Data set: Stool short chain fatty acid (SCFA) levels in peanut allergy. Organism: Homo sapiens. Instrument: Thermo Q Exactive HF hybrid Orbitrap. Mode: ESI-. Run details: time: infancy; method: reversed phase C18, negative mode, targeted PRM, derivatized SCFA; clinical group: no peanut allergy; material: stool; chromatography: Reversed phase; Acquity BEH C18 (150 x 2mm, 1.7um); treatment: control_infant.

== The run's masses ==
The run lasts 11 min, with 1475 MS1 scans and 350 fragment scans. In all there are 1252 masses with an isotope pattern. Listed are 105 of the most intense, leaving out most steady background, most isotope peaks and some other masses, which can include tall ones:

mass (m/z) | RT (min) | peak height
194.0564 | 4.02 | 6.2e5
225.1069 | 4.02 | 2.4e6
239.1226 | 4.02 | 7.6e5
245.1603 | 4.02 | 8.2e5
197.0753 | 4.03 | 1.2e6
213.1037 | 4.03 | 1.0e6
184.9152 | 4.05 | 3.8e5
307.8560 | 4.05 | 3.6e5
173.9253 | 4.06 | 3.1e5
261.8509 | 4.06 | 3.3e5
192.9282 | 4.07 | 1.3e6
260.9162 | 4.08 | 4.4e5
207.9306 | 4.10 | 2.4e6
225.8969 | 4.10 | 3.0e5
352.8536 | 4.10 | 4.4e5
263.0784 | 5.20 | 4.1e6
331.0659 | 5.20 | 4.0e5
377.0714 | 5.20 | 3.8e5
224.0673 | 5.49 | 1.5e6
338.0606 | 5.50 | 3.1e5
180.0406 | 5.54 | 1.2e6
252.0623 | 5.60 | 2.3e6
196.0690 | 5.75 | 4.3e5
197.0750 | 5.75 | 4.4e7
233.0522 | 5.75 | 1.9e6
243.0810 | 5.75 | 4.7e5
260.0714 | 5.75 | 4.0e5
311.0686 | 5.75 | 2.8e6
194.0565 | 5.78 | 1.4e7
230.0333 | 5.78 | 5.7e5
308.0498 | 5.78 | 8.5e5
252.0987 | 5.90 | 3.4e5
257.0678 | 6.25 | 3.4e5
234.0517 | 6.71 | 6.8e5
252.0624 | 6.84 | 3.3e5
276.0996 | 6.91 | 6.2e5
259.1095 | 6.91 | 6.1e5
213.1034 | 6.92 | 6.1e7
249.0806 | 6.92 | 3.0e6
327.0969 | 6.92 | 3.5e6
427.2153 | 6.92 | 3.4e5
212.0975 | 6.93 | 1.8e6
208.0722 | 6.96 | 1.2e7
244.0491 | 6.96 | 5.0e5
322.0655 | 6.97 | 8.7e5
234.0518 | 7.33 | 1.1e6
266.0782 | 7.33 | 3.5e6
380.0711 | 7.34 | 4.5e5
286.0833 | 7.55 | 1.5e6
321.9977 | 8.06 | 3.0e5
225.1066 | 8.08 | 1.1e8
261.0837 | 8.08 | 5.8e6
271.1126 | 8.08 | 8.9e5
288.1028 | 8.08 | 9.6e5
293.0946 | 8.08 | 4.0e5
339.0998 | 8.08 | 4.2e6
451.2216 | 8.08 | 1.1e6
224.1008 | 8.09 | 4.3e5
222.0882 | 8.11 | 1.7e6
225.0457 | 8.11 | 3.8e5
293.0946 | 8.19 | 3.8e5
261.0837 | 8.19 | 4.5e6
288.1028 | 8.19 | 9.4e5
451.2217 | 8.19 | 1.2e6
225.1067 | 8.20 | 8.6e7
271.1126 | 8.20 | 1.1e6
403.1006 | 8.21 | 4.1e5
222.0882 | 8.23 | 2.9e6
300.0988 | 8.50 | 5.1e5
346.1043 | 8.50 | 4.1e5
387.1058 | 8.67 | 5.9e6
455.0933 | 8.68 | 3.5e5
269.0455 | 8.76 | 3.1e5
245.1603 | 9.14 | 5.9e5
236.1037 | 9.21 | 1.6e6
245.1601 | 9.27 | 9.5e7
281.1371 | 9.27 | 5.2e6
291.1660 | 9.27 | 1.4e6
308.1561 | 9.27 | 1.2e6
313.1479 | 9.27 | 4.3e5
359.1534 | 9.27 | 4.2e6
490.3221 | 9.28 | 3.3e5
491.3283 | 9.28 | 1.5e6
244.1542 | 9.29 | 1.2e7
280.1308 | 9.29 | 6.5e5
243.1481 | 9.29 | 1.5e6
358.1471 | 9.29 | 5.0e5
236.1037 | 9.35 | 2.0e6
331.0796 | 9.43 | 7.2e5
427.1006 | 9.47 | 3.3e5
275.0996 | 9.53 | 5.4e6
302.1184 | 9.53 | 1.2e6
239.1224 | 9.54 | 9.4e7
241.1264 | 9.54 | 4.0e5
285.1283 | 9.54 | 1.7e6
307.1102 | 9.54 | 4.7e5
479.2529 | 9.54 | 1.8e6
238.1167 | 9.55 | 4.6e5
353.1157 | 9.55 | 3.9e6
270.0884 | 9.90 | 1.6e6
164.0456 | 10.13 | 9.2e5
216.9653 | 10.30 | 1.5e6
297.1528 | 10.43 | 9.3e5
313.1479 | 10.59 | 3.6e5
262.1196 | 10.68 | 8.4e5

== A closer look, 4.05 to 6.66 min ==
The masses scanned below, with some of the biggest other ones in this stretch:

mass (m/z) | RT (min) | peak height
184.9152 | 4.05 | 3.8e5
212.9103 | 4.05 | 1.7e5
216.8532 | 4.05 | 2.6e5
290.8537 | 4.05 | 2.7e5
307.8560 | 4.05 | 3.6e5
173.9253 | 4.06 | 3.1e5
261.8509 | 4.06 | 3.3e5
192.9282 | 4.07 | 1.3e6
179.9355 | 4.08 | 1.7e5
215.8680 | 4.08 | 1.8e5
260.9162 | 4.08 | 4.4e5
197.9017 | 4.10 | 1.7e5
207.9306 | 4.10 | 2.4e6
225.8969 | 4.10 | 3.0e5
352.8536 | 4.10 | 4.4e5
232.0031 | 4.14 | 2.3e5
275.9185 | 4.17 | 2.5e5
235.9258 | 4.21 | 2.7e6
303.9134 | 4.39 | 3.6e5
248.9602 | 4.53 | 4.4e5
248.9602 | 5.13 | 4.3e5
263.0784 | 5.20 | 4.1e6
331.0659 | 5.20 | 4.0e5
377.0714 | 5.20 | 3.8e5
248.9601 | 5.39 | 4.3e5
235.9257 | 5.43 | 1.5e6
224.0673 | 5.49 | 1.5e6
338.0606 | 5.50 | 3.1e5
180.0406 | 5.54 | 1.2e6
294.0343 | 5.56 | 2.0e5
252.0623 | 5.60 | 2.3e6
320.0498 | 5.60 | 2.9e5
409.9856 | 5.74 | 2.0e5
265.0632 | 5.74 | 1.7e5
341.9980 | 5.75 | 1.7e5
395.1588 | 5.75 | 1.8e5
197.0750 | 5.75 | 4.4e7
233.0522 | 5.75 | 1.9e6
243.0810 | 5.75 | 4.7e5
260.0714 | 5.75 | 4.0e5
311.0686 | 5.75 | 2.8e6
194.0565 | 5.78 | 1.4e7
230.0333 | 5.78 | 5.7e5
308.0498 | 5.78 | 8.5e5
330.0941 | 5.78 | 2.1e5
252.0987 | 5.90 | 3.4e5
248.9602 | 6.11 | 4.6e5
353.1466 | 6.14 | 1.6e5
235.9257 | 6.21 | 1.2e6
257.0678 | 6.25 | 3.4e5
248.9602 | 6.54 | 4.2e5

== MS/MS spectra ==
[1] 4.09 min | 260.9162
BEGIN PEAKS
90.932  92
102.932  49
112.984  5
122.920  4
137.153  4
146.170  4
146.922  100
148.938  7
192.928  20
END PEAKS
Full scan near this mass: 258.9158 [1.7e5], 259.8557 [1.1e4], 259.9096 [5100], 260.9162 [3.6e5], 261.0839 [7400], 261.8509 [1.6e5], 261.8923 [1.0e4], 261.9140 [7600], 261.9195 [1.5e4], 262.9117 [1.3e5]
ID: Likely inorganic or metal-containing ion.

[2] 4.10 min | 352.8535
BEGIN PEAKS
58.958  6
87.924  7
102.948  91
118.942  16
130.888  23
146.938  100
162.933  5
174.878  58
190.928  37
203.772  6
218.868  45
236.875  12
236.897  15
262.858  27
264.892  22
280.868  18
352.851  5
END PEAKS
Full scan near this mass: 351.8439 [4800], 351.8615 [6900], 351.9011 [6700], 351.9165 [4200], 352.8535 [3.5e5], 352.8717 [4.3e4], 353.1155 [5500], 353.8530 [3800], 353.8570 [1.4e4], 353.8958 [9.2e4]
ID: Likely inorganic or metal-containing ion.

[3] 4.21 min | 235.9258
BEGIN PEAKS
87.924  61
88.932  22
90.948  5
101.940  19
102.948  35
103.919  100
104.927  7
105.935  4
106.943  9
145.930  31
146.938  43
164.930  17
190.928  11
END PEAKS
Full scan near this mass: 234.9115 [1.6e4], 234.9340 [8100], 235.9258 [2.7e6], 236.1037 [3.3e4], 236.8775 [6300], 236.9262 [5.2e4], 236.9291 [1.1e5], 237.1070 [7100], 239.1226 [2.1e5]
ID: Likely inorganic or metal-containing ion.

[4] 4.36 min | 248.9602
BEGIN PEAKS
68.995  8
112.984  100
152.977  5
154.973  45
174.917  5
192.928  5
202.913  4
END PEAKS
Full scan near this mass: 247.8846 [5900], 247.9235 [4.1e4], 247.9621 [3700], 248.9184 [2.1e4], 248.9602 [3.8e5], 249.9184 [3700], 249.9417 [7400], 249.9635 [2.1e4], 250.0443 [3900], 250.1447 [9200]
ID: Likely inorganic or metal-containing ion.

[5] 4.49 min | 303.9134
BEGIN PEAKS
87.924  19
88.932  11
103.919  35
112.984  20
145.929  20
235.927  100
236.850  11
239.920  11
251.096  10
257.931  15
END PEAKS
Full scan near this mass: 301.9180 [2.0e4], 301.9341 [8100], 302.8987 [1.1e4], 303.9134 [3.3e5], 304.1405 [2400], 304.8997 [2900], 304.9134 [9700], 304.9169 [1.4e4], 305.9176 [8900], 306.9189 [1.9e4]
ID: Likely inorganic or metal-containing ion.

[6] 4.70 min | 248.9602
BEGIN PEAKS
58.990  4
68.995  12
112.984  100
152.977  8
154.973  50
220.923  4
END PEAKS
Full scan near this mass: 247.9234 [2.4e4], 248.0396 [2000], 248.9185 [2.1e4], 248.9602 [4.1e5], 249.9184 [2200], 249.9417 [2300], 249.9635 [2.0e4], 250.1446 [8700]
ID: Likely inorganic or metal-containing ion.

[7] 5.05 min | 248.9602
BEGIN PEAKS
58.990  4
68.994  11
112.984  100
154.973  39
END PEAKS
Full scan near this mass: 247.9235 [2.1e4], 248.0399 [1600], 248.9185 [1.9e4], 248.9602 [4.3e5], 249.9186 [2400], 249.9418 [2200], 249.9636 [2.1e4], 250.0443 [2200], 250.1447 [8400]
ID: Likely inorganic or metal-containing ion.

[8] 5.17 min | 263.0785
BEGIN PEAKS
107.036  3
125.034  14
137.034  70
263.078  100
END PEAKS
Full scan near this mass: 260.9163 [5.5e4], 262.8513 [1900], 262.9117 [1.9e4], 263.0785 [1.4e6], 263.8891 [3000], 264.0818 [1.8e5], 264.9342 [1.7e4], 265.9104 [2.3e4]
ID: Ion formula probably C11H11N4O4-.
Fragment ions: 107.036: C4H3N4-; 125.034: C5H5N2O2-; 263.078: C11H11N4O4- (precursor)

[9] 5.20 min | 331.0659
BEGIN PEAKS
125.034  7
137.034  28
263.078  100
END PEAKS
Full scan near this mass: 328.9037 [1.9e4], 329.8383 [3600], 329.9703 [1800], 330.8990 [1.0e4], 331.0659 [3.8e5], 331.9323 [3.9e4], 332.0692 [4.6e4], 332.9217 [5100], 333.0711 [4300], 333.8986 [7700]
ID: Elutes with scan 8, and the two masses fit one molecule, C11H12N4O4, as [M-H]- there and [M-H+HCOONa]- here. So this ion is probably C12H12N4NaO6-.
Fragment ions: 125.034: C5H5N2O2-; 263.078: C11H11N4O4-

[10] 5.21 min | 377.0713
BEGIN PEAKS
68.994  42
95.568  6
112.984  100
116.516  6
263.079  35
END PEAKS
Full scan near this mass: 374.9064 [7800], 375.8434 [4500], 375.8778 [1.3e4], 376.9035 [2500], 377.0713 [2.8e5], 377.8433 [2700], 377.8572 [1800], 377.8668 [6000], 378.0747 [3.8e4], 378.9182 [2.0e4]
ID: Appears at about the same time as scan 9, and together they fit one molecule, C11H12N4O4, as [M-H+HCOONa]- there and [M+CF3COO]- here. So this ion is probably C13H12F3N4O6-.
Fragment ions: 112.984: C2F3O2-

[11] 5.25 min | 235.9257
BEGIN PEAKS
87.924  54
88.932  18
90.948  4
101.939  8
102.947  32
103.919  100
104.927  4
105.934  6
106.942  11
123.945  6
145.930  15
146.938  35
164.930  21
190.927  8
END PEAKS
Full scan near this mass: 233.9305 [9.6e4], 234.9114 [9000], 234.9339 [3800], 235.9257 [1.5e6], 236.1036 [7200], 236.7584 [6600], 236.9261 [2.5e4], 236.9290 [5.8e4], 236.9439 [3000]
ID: Likely inorganic or metal-containing ion.

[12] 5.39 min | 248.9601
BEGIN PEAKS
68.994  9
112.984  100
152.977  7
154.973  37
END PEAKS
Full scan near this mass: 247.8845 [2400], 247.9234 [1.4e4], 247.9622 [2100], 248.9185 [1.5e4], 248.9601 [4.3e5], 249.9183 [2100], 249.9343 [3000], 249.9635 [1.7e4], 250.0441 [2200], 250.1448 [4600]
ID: Likely inorganic or metal-containing ion.

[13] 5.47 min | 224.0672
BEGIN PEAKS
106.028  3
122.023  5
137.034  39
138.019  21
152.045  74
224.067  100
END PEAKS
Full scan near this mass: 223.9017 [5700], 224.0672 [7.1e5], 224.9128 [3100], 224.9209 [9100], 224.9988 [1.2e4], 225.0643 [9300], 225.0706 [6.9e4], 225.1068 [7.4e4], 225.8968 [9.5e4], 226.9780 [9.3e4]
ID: [M-H]- of C9H11N3O4, probably 2-hydroxy-N'-(4-nitrophenyl)propanehydrazide, CC(O)C(=O)NNc1ccc([N+](=O)[O-])cc1. Class: Benzene and substituted derivatives.
Fragment ions: 122.023: C6H4NO2- from *c1ccc([N+](=O)[O-])cc1; 138.019: C6H4NO3-; 152.045: C6H6N3O2- from *NNc1ccc([N+](=O)[O-])cc1; 224.067: C9H10N3O4- (precursor)
Candidates for C9H11N3O4 [M-H]-, with the chance of each: 2-hydroxy-N'-(4-nitrophenyl)propanehydrazide, CC(O)C(=O)NNc1ccc([N+](=O)[O-])cc1 (72%); not listed (28%)

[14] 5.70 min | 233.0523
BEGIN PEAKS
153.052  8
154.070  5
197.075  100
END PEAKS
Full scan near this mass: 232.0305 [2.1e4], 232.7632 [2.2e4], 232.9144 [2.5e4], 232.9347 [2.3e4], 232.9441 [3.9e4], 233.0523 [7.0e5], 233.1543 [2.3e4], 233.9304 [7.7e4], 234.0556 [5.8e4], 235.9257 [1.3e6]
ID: Ion formula probably C9H14ClN2OS-. This scan alone may not settle the call.
Fragment ions: 154.070: C8H12NS-; 197.075: C9H13N2OS-

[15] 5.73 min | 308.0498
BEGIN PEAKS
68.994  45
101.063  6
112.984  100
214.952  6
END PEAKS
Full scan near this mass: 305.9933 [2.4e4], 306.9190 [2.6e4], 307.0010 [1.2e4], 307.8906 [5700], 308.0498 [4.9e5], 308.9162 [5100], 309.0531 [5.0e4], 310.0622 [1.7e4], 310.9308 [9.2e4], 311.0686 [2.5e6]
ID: Ion formula probably C10H11N3NaO7-. Another ion of the same compound would help confirm this.
Fragment ions: 112.984: C2H2NaO4-

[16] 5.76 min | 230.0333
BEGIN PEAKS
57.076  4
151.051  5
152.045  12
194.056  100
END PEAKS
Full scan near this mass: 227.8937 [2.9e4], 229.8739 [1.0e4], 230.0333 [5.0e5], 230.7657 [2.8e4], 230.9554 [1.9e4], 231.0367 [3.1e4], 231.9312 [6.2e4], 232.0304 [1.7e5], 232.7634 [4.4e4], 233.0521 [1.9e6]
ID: Tentatively N'-(4-nitrophenyl)acetohydrazide, CC(=O)NNc1ccc([N+](=O)[O-])cc1 (C8H9N3O3, [M+Cl]-). Class: Benzene and substituted derivatives.
Fragment ions: 151.051: C7H7N2O2-; 152.045: C6H6N3O2-; 194.056: C8H8N3O3-
Candidates for C8H9N3O3 [M+Cl]-, with the chance of each: N'-(4-nitrophenyl)acetohydrazide, CC(=O)NNc1ccc([N+](=O)[O-])cc1 (54%); not listed (46%)

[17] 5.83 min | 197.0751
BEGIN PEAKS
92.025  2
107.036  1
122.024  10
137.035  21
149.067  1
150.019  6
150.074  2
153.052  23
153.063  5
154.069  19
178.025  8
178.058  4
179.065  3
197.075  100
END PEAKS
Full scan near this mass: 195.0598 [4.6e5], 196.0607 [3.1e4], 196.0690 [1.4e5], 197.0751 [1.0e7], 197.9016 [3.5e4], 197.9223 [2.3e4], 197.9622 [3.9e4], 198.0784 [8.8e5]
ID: Comes out with scan 14, and together they fit one molecule, C9H14N2OS, as [M+Cl]- there and [M-H]- here. From this scan alone: Precursor loses H2O to 179.065, HNCO to 154.069. Formula: undetermined. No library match.

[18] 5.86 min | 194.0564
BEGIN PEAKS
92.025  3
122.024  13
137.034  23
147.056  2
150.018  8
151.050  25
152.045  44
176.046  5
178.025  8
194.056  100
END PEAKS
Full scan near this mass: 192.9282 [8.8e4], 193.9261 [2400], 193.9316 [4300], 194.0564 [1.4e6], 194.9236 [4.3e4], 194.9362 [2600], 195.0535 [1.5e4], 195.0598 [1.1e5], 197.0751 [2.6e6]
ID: Appears at about the same time as scan 16, and together they fit one molecule, C8H9N3O3, as [M+Cl]- there and [M-H]- here. Tentatively N'-(4-nitrophenyl)acetohydrazide, CC(=O)NNc1ccc([N+](=O)[O-])cc1 or a related isomer (C8H9N3O3, [M-H]-).
Fragment ions: 92.025: C4H2N3-; 122.024: C6H4NO2-; 150.018: C7H4NO3-; 151.050: C7H7N2O2-; 152.045: C6H6N3O2-; 176.046: C8H6N3O2-; 178.025: C7H4N3O3-; 194.056: C8H8N3O3- (precursor)
Candidates for C8H9N3O3 [M-H]-, with the chance of each: N'-(4-nitrophenyl)acetohydrazide, CC(=O)NNc1ccc([N+](=O)[O-])cc1 (33%); not listed (67%)

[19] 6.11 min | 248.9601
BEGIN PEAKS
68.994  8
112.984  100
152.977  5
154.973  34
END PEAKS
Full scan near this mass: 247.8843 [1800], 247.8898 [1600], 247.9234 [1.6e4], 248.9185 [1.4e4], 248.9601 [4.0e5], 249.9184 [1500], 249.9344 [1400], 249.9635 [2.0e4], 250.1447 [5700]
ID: Likely inorganic or metal-containing ion.

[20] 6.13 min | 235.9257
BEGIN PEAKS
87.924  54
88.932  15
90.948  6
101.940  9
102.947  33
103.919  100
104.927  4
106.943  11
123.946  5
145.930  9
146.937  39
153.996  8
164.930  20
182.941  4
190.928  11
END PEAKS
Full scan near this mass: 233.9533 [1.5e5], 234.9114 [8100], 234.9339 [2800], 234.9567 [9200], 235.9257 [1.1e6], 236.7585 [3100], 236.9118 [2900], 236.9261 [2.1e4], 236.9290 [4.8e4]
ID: Likely inorganic or metal-containing ion.

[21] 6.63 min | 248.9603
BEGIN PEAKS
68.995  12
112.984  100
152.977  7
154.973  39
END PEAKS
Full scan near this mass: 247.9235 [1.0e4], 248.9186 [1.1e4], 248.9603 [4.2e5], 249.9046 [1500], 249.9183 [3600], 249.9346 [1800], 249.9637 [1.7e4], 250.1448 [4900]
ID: Likely inorganic or metal-containing ion.

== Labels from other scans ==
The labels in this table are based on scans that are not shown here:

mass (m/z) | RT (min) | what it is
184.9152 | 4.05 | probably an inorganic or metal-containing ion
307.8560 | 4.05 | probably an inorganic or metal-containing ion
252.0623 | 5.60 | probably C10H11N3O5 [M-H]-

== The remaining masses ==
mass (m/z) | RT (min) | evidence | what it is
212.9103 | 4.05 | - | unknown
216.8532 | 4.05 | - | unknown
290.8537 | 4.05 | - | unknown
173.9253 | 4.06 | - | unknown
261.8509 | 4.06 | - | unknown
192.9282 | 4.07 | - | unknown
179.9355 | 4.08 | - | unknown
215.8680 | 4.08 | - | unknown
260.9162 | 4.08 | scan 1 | probably an inorganic or metal-containing ion
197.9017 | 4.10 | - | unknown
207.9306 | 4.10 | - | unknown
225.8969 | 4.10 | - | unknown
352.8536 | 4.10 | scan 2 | probably an inorganic or metal-containing ion
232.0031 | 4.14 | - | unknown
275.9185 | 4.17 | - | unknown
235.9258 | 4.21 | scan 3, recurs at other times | probably an inorganic or metal-containing ion (perhaps background, or a peak's tail)
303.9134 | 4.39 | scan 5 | probably an inorganic or metal-containing ion
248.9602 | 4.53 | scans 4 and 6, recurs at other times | probably an inorganic or metal-containing ion (perhaps background, or a peak's tail)
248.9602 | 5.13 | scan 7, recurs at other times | probably an inorganic or metal-containing ion (perhaps background, or a peak's tail)
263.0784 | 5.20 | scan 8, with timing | probably [M-H]- of the molecule that gives 331.0659 (C11H12N4O4)
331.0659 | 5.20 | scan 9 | probably C11H12N4O4 [M-H+HCOONa]-
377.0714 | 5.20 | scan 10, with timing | probably [M+CF3COO]- of the molecule that gives 331.0659 (C11H12N4O4)
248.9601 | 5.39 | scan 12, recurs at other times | probably an inorganic or metal-containing ion (perhaps background, or a peak's tail)
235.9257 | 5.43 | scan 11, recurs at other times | probably an inorganic or metal-containing ion (perhaps background, or a peak's tail)
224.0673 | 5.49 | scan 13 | likely 2-hydroxy-N'-(4-nitrophenyl)propanehydrazide, C9H11N3O4 [M-H]-
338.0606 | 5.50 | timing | probably [M+CF3COO]- of the molecule that gives 224.0673 (likely 2-hydroxy-N'-(4-nitrophenyl)propanehydrazide)
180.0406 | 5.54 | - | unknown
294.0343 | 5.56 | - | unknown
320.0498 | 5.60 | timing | probably [M-H+HCOONa]- of the molecule that gives 252.0623 (C10H11N3O5)
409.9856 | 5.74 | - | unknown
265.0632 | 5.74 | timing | probably [M-H+HCOONa]- of the molecule that gives 233.0522 (tentatively C9H14N2OS)
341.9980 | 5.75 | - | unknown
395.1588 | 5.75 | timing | probably [2M-H]- of the molecule that gives 233.0522 (tentatively C9H14N2OS)
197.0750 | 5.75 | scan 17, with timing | probably [M-H]- of the molecule that gives 233.0522 (tentatively C9H14N2OS)
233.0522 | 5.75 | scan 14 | tentatively C9H14ClN2OS-, which with 197.0750, 243.0810, 260.0714, 265.0632, 311.0686 and 395.1588 fits [M+Cl]- of C9H14N2OS
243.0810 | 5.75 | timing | probably [M+HCOO]- of the molecule that gives 233.0522 (tentatively C9H14N2OS)
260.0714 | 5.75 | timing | probably [M+NO3]- of the molecule that gives 233.0522 (tentatively C9H14N2OS)
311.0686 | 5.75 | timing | probably [M+CF3COO]- of the molecule that gives 233.0522 (tentatively C9H14N2OS)
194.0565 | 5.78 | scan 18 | tentatively N'-(4-nitrophenyl)acetohydrazide or an isomer, C8H9N3O3 [M-H]-
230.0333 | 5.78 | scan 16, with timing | probably [M+Cl]- of the molecule that gives 194.0565 (tentatively N'-(4-nitrophenyl)acetohydrazide or an isomer)
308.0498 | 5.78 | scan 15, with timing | tentatively C10H11N3NaO7-, though it may just be [M+CF3COO]- of the molecule that gives 194.0565 (tentatively N'-(4-nitrophenyl)acetohydrazide or an isomer)
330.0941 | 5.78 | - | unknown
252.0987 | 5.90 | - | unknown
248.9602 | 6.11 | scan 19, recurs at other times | probably an inorganic or metal-containing ion (perhaps background, or a peak's tail)
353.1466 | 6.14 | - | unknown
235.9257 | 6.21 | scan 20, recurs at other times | probably an inorganic or metal-containing ion (perhaps background, or a peak's tail)
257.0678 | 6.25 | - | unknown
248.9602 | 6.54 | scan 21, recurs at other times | probably an inorganic or metal-containing ion (perhaps background, or a peak's tail)

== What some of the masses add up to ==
- At 5.20 min, 3 masses probably come from one molecule, C11H12N4O4: 331.0659 [M-H+HCOONa]-, 263.0784 [M-H]- and 377.0714 [M+CF3COO]-.
- At 5.49 min, 2 masses probably come from one molecule, likely 2-hydroxy-N'-(4-nitrophenyl)propanehydrazide (C9H11N3O4): 224.0673 [M-H]- and 338.0606 [M+CF3COO]-.
- At 5.60 min, 2 masses probably come from one molecule, C10H11N3O5: 252.0623 [M-H]- and 320.0498 [M-H+HCOONa]-.
- At 5.75 min, 7 masses probably come from one molecule, C9H14N2OS: 233.0522 [M+Cl]-, 197.0750 [M-H]-, 243.0810 [M+HCOO]-, 260.0714 [M+NO3]-, 265.0632 [M-H+HCOONa]-, 311.0686 [M+CF3COO]- and 395.1588 [2M-H]-.
- At 5.78 min, 2 masses probably come from one molecule, tentatively N'-(4-nitrophenyl)acetohydrazide or an isomer (C8H9N3O3): 194.0565 [M-H]- and 230.0333 [M+Cl]-.